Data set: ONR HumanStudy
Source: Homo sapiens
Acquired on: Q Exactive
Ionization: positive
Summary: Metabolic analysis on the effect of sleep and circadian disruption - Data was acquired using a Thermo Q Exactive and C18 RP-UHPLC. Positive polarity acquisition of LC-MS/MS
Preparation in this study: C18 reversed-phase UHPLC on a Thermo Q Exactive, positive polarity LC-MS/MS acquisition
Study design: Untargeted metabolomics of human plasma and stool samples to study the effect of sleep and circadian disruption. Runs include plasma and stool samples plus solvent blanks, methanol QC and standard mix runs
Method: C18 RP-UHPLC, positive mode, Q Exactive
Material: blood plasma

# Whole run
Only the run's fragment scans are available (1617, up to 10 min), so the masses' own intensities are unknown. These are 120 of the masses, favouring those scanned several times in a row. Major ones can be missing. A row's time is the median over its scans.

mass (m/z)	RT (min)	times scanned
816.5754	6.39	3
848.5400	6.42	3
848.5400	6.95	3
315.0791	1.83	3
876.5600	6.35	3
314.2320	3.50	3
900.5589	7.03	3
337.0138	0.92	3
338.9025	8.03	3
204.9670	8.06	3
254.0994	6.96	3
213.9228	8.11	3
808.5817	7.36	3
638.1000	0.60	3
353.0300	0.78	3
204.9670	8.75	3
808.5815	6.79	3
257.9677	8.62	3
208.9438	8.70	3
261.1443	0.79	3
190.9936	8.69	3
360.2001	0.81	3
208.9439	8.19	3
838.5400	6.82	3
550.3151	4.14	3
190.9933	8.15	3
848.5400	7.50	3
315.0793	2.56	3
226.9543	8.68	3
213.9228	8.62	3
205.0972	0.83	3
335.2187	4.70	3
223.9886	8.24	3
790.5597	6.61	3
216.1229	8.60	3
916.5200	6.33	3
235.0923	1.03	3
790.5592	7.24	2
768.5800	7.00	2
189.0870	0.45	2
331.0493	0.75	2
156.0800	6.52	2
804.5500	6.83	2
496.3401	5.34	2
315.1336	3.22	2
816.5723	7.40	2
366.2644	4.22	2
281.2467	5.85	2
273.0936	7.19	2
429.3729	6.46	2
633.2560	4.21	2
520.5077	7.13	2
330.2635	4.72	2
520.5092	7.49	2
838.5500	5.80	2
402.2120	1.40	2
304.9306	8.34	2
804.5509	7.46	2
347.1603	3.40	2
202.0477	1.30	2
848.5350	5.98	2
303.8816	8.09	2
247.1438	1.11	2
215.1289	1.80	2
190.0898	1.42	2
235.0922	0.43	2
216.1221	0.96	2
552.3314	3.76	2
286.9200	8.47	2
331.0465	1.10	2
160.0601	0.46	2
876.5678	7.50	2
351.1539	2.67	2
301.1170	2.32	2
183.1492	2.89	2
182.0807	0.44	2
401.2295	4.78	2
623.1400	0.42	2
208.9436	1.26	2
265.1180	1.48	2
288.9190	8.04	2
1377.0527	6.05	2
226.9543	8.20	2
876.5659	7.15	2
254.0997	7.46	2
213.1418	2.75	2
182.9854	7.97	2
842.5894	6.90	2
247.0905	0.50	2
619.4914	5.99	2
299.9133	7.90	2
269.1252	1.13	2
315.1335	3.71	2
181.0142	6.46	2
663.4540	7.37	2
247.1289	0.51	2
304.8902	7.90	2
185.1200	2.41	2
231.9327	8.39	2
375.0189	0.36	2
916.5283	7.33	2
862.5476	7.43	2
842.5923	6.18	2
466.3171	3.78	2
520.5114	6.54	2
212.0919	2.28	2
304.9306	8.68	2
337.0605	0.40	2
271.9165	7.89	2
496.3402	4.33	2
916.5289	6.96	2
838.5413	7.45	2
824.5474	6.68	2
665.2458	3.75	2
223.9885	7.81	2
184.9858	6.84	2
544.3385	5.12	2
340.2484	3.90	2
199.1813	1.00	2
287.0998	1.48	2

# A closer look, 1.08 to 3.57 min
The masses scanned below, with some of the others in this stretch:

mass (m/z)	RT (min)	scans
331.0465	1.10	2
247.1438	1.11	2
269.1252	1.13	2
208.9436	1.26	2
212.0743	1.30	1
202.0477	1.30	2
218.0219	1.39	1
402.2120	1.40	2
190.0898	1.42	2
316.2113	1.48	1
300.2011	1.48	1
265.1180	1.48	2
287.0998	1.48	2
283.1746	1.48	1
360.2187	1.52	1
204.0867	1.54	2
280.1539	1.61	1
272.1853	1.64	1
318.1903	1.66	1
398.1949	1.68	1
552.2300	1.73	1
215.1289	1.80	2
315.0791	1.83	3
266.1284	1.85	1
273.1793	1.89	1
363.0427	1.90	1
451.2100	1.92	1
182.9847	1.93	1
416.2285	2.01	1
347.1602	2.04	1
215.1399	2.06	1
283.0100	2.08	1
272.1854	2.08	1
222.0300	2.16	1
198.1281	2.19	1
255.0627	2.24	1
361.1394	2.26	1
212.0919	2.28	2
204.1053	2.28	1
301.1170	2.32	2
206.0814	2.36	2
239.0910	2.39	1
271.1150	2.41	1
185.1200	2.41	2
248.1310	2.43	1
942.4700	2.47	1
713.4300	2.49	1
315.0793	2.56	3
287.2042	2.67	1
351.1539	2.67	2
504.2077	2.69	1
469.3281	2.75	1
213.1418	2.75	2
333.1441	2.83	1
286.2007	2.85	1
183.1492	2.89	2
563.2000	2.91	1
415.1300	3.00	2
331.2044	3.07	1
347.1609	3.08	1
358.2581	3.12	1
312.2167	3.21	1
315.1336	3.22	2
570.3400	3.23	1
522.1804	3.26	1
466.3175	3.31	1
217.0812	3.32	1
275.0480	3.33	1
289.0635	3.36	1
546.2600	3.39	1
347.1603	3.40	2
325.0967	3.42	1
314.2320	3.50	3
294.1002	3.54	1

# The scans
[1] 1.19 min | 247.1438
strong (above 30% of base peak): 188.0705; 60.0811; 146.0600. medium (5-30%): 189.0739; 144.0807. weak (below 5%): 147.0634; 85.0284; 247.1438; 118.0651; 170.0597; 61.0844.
Putatively Hypaphorine (C14H18N2O2, [M+H]+): C[N+](C)(C)C(Cc1c[nH]c2ccccc12)C(=O)[O-] Isomers are not excluded.
Annotated peaks:
- 60.0811 C3H10N+ protonated trimethylamine
- 118.0651 C8H8N+ from *c1c[nH]c2ccccc12
- 144.0807 C10H10N+
- 146.0600 C9H8NO+
- 170.0597 C11H8NO+
- 188.0705 C11H10NO2+
- 247.1438 C14H19N2O2+ precursor

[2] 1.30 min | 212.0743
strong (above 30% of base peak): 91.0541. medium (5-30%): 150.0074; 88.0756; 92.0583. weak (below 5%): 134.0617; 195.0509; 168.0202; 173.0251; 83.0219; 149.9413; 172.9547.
C10H14NO2S+; most likely C10H13NO2S as [M+H]+. No structure assigned.
Candidates for C10H13NO2S [M+H]+, with the chance of each:
- S-Benzyl-cysteine, NC(CSCc1ccccc1)C(=O)O, p=0.12
- 2-(benzylamino)-3-sulfanylpropanoic acid, O=C(O)C(CS)NCc1ccccc1, p=0.03
- other, p=0.85
Annotated peaks:
- 88.0756 C4H10NO+
- 91.0541 C7H7+

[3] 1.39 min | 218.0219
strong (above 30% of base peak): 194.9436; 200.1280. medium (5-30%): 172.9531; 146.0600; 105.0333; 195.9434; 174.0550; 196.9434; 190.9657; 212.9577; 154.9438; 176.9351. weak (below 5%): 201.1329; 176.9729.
Tentative composition C9H9KNO3+. This ion alone may not settle the call. Much of the strong signal is not assigned to this ion.

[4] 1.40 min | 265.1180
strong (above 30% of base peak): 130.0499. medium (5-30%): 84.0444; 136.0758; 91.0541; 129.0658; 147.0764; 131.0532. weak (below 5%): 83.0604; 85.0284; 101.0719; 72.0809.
Putatively Phenylacetylglutamine (C13H16N2O4, [M+H]+): NC(=O)CCC(NC(=O)Cc1ccccc1)C(=O)O Stereochemistry is not determined.
Annotated peaks:
- 83.0604 C4H7N2+
- 84.0444 C4H6NO+
- 91.0541 C7H7+ benzyl/tropylium
- 101.0719 C4H9N2O+
- 129.0658 C5H9N2O2+
- 130.0499 C5H8NO3+ from *C(CCC(N)=O)C(=O)O
- 136.0758 C8H10NO+ from *NC(=O)Cc1ccccc1
- 147.0764 C5H11N2O3+ from *NC(CCC(N)=O)C(=O)O

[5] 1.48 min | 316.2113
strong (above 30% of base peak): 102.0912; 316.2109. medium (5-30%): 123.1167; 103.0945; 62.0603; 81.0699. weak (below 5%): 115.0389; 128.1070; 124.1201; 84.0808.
C16H30NO5+; most likely C16H29NO5 as [M+H]+. No structure assigned.
Candidates for C16H29NO5 [M+H]+, with the chance of each:
- COC(=O)CCC(=O)OCCN1C(C)(C)CC(O)CC1(C)C, p=0.11
- CC1(C)CC(OC(=O)CCCC(=O)O)CC(C)(C)N1CCO (in silico), p=0.03
- COC(=O)CCC(=O)OC1CC(C)(C)N(CCO)C(C)(C)C1 (in silico), p=0.03
- other, p=0.83
Annotated peaks:
- 62.0603 C2H8NO+
- 81.0699 C6H9+
- 102.0912 C5H12NO+
- 123.1167 C9H15+
- 316.2109 C16H30NO5+ precursor

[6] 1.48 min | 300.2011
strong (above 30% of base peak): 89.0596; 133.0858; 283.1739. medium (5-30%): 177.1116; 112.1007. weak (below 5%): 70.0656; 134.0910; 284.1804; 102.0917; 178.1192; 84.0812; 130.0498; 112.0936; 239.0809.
[M+NH4]+ of C12H26O7: Hexaethylene glycol, OCCOCCOCCOCCOCCOCCO.
Candidates for C12H26O7 [M+NH4]+, with the chance of each:
- Hexaethylene glycol, OCCOCCOCCOCCOCCOCCO, p=0.95
- other, p=0.05
Annotated peaks:
- 89.0596 C4H9O2+ from *CCOCCO
- 133.0858 C6H13O3+ from *CCOCCOCCO
- 283.1739 C12H27O7+

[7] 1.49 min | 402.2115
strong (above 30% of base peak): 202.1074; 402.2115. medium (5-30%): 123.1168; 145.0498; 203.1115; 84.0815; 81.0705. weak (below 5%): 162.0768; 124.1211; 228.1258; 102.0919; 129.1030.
C19H32NO8+; most likely C19H31NO8 as [M+H]+. No structure assigned.
Candidates for C19H31NO8 [M+H]+, with the chance of each:
- CC1(C)CC(OC(=O)CCC(=O)O)CC(C)(C)N1CCOC(=O)CCC(=O)O (in silico), p=0.22
- other, p=0.78
Annotated peaks:
- 81.0705 C6H9+
- 84.0815 C5H10N+
- 123.1168 C9H15+
- 145.0498 C6H9O4+
- 202.1074 C9H16NO4+
- 402.2115 C19H32NO8+ precursor

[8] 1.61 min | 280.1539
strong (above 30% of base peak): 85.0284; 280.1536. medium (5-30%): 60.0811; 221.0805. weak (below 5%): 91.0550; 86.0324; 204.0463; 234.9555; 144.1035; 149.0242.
[M]+, C15H22NO4, C[N+](C)(C)CC(CC(=O)O)OC(=O)Cc1ccccc1, Phenylacetyl-carnitine [level 2] No standard was run, so an isomer is possible.
Annotated peaks:
- 60.0811 C3H10N+ protonated trimethylamine
- 85.0284 C4H5O2+ acylcarnitine marker
- 91.0550 C7H7+ benzyl/tropylium
- 221.0805 C12H13O4+ from *CC(CC(=O)O)OC(=O)Cc1ccccc1
- 280.1536 C15H22NO4+ precursor

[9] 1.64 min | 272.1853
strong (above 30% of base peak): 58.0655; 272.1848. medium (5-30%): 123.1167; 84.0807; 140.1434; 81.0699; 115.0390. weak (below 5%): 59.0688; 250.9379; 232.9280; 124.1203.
C14H26NO4+; most likely C14H25NO4 as [M+H]+. No structure assigned.
Candidates for C14H25NO4 [M+H]+, with the chance of each:
- COC(=O)CCC(=O)OC1CC(C)(C)NC(C)(C)C1, p=0.25
- CC1(C)CC(OC(=O)CCCC(=O)O)CC(C)(C)N1, p=0.23
- CC(CC(=O)OC1CC(C)(C)NC(C)(C)C1)C(=O)O, p=0.04
- other, p=0.48
Annotated peaks:
- 58.0655 C3H8N+
- 81.0699 C6H9+
- 84.0807 C5H10N+
- 115.0390 C5H7O3+
- 123.1167 C9H15+
- 140.1434 C9H18N+
- 272.1848 C14H26NO4+ precursor

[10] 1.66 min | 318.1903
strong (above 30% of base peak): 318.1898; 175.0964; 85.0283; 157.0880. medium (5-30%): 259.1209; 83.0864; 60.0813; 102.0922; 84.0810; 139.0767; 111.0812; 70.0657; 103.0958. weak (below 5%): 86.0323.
Lipid: CAR 8:1;O2 (C15H27NO6, [M+H]+).
Annotated peaks:
- 60.0813 C3H10N+
- 70.0657 C4H8N+
- 83.0864 C6H11+
- 84.0810 C5H10N+
- 85.0283 C4H5O2+
- 102.0922 C5H12NO+
- 111.0812 C7H11O+
- 157.0880 C11H11N+•
- 175.0964 C8H15O4+
- 318.1898 C15H28NO6+ precursor

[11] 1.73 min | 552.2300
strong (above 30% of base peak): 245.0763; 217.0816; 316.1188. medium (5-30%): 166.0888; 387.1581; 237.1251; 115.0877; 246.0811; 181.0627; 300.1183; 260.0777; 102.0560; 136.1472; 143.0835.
Candidate ion formulas, none certain: C20H40N3NaO11P+, score 0.09.

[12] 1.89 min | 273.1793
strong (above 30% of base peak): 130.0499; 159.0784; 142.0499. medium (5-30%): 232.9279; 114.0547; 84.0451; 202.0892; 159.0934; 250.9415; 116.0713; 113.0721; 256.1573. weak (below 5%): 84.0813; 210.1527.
C13H25N2O4+; most likely C13H24N2O4 as [M+H]+. No structure assigned.
Candidates for C13H24N2O4 [M+H]+, with the chance of each:
- CCCCCC(=O)CCNC(CCC(N)=O)C(=O)O (in silico), p=0.21
- other, p=0.79
Annotated peaks:
- 84.0451 C4H6NO+
- 84.0813 C5H10N+
- 114.0547 C5H8NO2+
- 116.0713 C5H10NO2+
- 130.0499 C5H8NO3+
- 142.0499 C6H8NO3+

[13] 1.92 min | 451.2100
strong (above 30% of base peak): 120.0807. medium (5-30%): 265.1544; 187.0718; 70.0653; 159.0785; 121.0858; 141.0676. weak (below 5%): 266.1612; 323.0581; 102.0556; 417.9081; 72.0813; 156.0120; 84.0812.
Small ions: 120.0807 C8H10N+, 70.0653 C4H8N+. Possible markers: 120.0807 (phenylalanine immonium), 70.0653 (proline immonium).

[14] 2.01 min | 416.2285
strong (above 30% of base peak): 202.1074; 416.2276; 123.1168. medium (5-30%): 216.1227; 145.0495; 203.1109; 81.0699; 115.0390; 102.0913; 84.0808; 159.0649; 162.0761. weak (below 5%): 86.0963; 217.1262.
C20H34NO8+; most likely C20H33NO8 as [M+H]+. No structure assigned.
Annotated peaks:
- 81.0699 C6H9+
- 84.0808 C5H10N+
- 102.0913 C5H12NO+
- 115.0390 C5H7O3+
- 123.1168 C9H15+
- 145.0495 C6H9O4+
- 159.0649 C7H11O4+
- 162.0761 C6H12NO4+
- 202.1074 C9H16NO4+
- 216.1227 C10H18NO4+
- 416.2276 C20H34NO8+ precursor

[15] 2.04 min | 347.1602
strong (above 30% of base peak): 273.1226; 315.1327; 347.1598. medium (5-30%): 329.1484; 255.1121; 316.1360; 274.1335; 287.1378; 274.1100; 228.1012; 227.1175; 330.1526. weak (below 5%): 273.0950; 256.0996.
Composition C18H23N2O5+; not identified further.
Annotated peaks:
- 227.1175 C14H15N2O+
- 228.1012 C14H14NO2+
- 255.1121 C15H15N2O2+
- 273.1226 C15H17N2O3+
- 274.1100 C18H14N2O+•
- 287.1378 C16H19N2O3+
- 315.1327 C17H19N2O4+
- 329.1484 C18H21N2O4+
- 347.1598 C18H23N2O5+ precursor

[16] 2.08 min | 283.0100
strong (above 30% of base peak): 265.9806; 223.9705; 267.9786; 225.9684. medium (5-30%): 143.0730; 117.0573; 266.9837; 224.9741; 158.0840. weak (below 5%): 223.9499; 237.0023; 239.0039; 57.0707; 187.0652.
C11H12BrN2O2+; most likely C11H11BrN2O2 as [M+H]+. No structure assigned. Class: Indoles and derivatives.
Candidates for C11H11BrN2O2 [M+H]+, with the chance of each:
- 5-Bromo-tryptophan, NC(Cc1c[nH]c2ccc(Br)cc12)C(=O)O, p=0.22
- 2-amino-3-(6-bromo-1H-indol-3-yl)propanoic acid, NC(Cc1c[nH]c2cc(Br)ccc12)C(=O)O, p=0.21
- other, p=0.57
Annotated peaks:
- 117.0573 C8H7N+•
- 143.0730 C10H9N+•
- 223.9705 C9H7BrNO+
- 237.0023 C10H10BrN2+
- 265.9806 C11H9BrNO2+

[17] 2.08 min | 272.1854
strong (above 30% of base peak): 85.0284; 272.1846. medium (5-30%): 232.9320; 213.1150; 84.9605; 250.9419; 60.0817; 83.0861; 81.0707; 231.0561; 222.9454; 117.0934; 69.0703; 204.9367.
Composition C14H26NO4+; not identified further.
Annotated peaks:
- 60.0817 C3H10N+
- 69.0703 C5H9+
- 81.0707 C6H9+
- 83.0861 C6H11+
- 85.0284 C4H5O2+
- 272.1846 C14H26NO4+ precursor

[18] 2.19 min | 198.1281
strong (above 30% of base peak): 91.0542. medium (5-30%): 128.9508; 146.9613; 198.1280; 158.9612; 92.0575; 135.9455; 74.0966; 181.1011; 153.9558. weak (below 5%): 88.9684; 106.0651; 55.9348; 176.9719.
Composition C14H16N+; not identified further.
Annotated peaks:
- 91.0542 C7H7+
- 106.0651 C7H8N+
- 181.1011 C14H13+
- 198.1280 C14H16N+ precursor

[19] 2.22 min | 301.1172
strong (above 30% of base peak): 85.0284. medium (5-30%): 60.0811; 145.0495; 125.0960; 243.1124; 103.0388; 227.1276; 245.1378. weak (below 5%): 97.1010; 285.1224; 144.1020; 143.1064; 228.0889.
Small ions: 103.0388 C4H7O3+, 85.0284 C4H5O2+, 60.0811 C3H10N+. Possible markers: 85.0284 (the acylcarnitine marker). Candidate ion formulas, none certain: C16H17N2O4+, score 0.31.

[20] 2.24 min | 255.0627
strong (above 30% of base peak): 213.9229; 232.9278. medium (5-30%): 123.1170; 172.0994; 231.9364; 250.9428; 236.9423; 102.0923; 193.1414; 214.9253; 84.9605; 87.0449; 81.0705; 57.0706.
Tentative composition C10H16KO5+. This ion alone may not settle the call. Much of the strong signal is not assigned to this ion.

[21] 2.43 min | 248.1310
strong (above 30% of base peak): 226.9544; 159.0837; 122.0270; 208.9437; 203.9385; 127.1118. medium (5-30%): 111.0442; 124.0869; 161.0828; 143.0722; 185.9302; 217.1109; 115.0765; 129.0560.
No confident match or formula.

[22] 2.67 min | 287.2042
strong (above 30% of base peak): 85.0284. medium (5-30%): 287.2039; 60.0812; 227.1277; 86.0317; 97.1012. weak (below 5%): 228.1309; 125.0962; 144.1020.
Composition C15H28NO4+; not identified further. What was isolated is the M+1 isotope of that ion.

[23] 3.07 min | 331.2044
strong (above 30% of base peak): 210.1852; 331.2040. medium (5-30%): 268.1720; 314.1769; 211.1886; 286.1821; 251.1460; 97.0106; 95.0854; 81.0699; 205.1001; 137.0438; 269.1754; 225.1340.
Composition C16H31N2O3S+; not identified further.
Annotated peaks:
- 81.0699 C6H9+
- 95.0854 C7H11+
- 97.0106 C5H5S+
- 205.1001 C8H17N2O2S+
- 210.1852 C13H24NO+
- 251.1460 C15H23OS+
- 268.1720 C15H26NOS+
- 286.1821 C15H28NO2S+
- 314.1769 C16H28NO3S+
- 331.2040 C16H31N2O3S+ precursor

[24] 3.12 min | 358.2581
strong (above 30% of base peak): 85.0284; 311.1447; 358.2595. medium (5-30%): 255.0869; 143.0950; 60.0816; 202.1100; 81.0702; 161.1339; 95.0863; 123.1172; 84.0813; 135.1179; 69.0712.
Lipid: CAR 12:1;O (C19H35NO5, [M+H]+).
Annotated peaks:
- 60.0816 C3H10N+
- 81.0702 C6H9+
- 84.0813 C5H10N+
- 85.0284 C4H5O2+
- 95.0863 C7H11+
- 123.1172 C9H15+
- 358.2595 C19H36NO5+ precursor

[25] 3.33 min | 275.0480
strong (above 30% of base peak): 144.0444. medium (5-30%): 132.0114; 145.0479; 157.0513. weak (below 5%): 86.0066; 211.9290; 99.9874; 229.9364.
C13H11N2O3S+; most likely C13H10N2O3S as [M+H]+. No structure assigned.
Candidates for C13H10N2O3S [M+H]+, with the chance of each:
- Indolokine A4, O=C(C1=NC(C(=O)O)CS1)c1c[nH]c2ccccc12, p=0.49
- other, p=0.51
Annotated peaks:
- 86.0066 C3H4NS+
- 132.0114 C4H6NO2S+
- 144.0444 C9H6NO+

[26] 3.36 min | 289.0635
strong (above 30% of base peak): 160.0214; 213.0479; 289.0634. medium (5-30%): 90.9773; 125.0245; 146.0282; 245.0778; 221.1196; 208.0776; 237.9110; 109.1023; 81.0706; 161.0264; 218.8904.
Mass differences fit C5H7NO3 to 160.0214. Small ions: 81.0706 C6H9+.

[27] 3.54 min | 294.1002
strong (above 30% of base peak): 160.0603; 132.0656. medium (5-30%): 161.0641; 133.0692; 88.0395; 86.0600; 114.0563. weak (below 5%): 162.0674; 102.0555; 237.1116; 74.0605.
[M+H]+ of C10H16N2O8, probably EDTA, O=C(O)CN(CCN(CC(=O)O)CC(=O)O)CC(=O)O. What was isolated is the M+1 isotope of that ion.

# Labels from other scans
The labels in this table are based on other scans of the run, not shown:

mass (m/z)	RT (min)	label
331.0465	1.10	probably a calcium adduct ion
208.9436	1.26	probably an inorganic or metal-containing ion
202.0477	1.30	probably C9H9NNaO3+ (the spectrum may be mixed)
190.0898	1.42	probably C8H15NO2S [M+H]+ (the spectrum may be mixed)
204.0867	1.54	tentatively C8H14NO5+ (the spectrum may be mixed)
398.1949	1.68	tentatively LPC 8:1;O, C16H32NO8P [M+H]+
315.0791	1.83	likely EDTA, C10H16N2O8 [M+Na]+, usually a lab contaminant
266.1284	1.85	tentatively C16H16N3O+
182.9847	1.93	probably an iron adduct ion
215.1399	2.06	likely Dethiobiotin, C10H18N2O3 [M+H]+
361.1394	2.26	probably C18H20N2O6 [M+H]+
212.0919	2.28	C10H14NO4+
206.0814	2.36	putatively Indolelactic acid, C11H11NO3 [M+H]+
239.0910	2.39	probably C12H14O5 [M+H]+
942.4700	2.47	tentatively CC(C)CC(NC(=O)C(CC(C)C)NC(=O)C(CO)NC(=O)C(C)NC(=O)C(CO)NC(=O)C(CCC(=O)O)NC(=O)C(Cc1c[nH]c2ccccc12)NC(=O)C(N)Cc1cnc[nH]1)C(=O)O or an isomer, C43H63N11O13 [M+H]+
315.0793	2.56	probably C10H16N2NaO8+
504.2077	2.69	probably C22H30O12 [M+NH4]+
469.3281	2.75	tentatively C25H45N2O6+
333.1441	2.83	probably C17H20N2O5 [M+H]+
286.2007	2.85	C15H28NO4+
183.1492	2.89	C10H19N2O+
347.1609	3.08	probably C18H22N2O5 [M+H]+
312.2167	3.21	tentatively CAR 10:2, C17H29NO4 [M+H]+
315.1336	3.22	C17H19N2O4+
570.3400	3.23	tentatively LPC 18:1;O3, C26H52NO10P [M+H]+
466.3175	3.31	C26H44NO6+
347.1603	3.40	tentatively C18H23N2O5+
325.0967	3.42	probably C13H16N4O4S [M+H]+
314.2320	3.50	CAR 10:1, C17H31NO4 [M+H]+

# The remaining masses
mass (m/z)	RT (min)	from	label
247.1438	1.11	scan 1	putatively Hypaphorine, C14H18N2O2 [M+H]+
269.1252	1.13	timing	probably [M+Na]+ of the molecule that gives 247.1438 (putatively Hypaphorine)
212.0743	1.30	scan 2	probably C10H13NO2S [M+H]+
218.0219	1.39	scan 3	tentatively C9H9KNO3+ (the spectrum may be mixed)
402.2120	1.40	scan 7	probably C19H31NO8 [M+H]+
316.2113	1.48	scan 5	probably C16H29NO5 [M+H]+
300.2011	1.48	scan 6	Hexaethylene glycol, C12H26O7 [M+NH4]+, usually a lab contaminant
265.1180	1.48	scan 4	putatively Phenylacetylglutamine, C13H16N2O4 [M+H]+
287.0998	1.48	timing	probably [M+Na]+ of the molecule that gives 265.1180 (putatively Phenylacetylglutamine)
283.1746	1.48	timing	probably [M+H]+ of the molecule that gives 300.2011 (Hexaethylene glycol), usually a lab contaminant
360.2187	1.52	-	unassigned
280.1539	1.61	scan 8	putatively Phenylacetyl-carnitine, C15H22NO4 [M]+
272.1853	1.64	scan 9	probably C14H25NO4 [M+H]+
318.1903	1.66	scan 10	CAR 8:1;O2, C15H27NO6 [M+H]+
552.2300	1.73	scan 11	unassigned
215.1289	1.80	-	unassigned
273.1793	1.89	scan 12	probably C13H24N2O4 [M+H]+
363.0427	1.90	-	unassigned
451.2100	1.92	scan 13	unassigned
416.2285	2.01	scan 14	probably C20H33NO8 [M+H]+
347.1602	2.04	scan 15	C18H23N2O5+
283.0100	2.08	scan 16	probably C11H11BrN2O2 [M+H]+
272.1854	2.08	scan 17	C14H26NO4+
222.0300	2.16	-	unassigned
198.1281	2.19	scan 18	C14H16N+
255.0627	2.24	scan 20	tentatively C10H16KO5+ (the spectrum may be mixed)
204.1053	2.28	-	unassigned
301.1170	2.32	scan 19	unassigned
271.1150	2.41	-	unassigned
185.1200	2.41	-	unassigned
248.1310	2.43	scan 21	unassigned
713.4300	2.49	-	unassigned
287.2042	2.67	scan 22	perhaps an isotope peak of C15H28NO4+
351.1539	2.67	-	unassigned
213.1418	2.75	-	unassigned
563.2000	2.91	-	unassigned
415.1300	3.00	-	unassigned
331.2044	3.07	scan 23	C16H31N2O3S+
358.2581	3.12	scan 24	CAR 12:1;O, C19H35NO5 [M+H]+
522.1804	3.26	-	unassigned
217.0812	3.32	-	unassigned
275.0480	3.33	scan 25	probably C13H10N2O3S [M+H]+
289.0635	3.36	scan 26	unassigned
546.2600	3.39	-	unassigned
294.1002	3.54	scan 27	perhaps an isotope peak of C10H17N2O8+

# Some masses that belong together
- At 1.11 min, 2 masses probably come from one molecule, putatively Hypaphorine (C14H18N2O2): 247.1438 [M+H]+ and 269.1252 [M+Na]+.
- At 1.48 min, 2 masses probably come from one molecule, Hexaethylene glycol (C12H26O7), usually a lab contaminant: 300.2011 [M+NH4]+ and 283.1746 [M+H]+.
- At 1.48 min, 2 masses probably come from one molecule, putatively Phenylacetylglutamine (C13H16N2O4): 265.1180 [M+H]+ and 287.0998 [M+Na]+.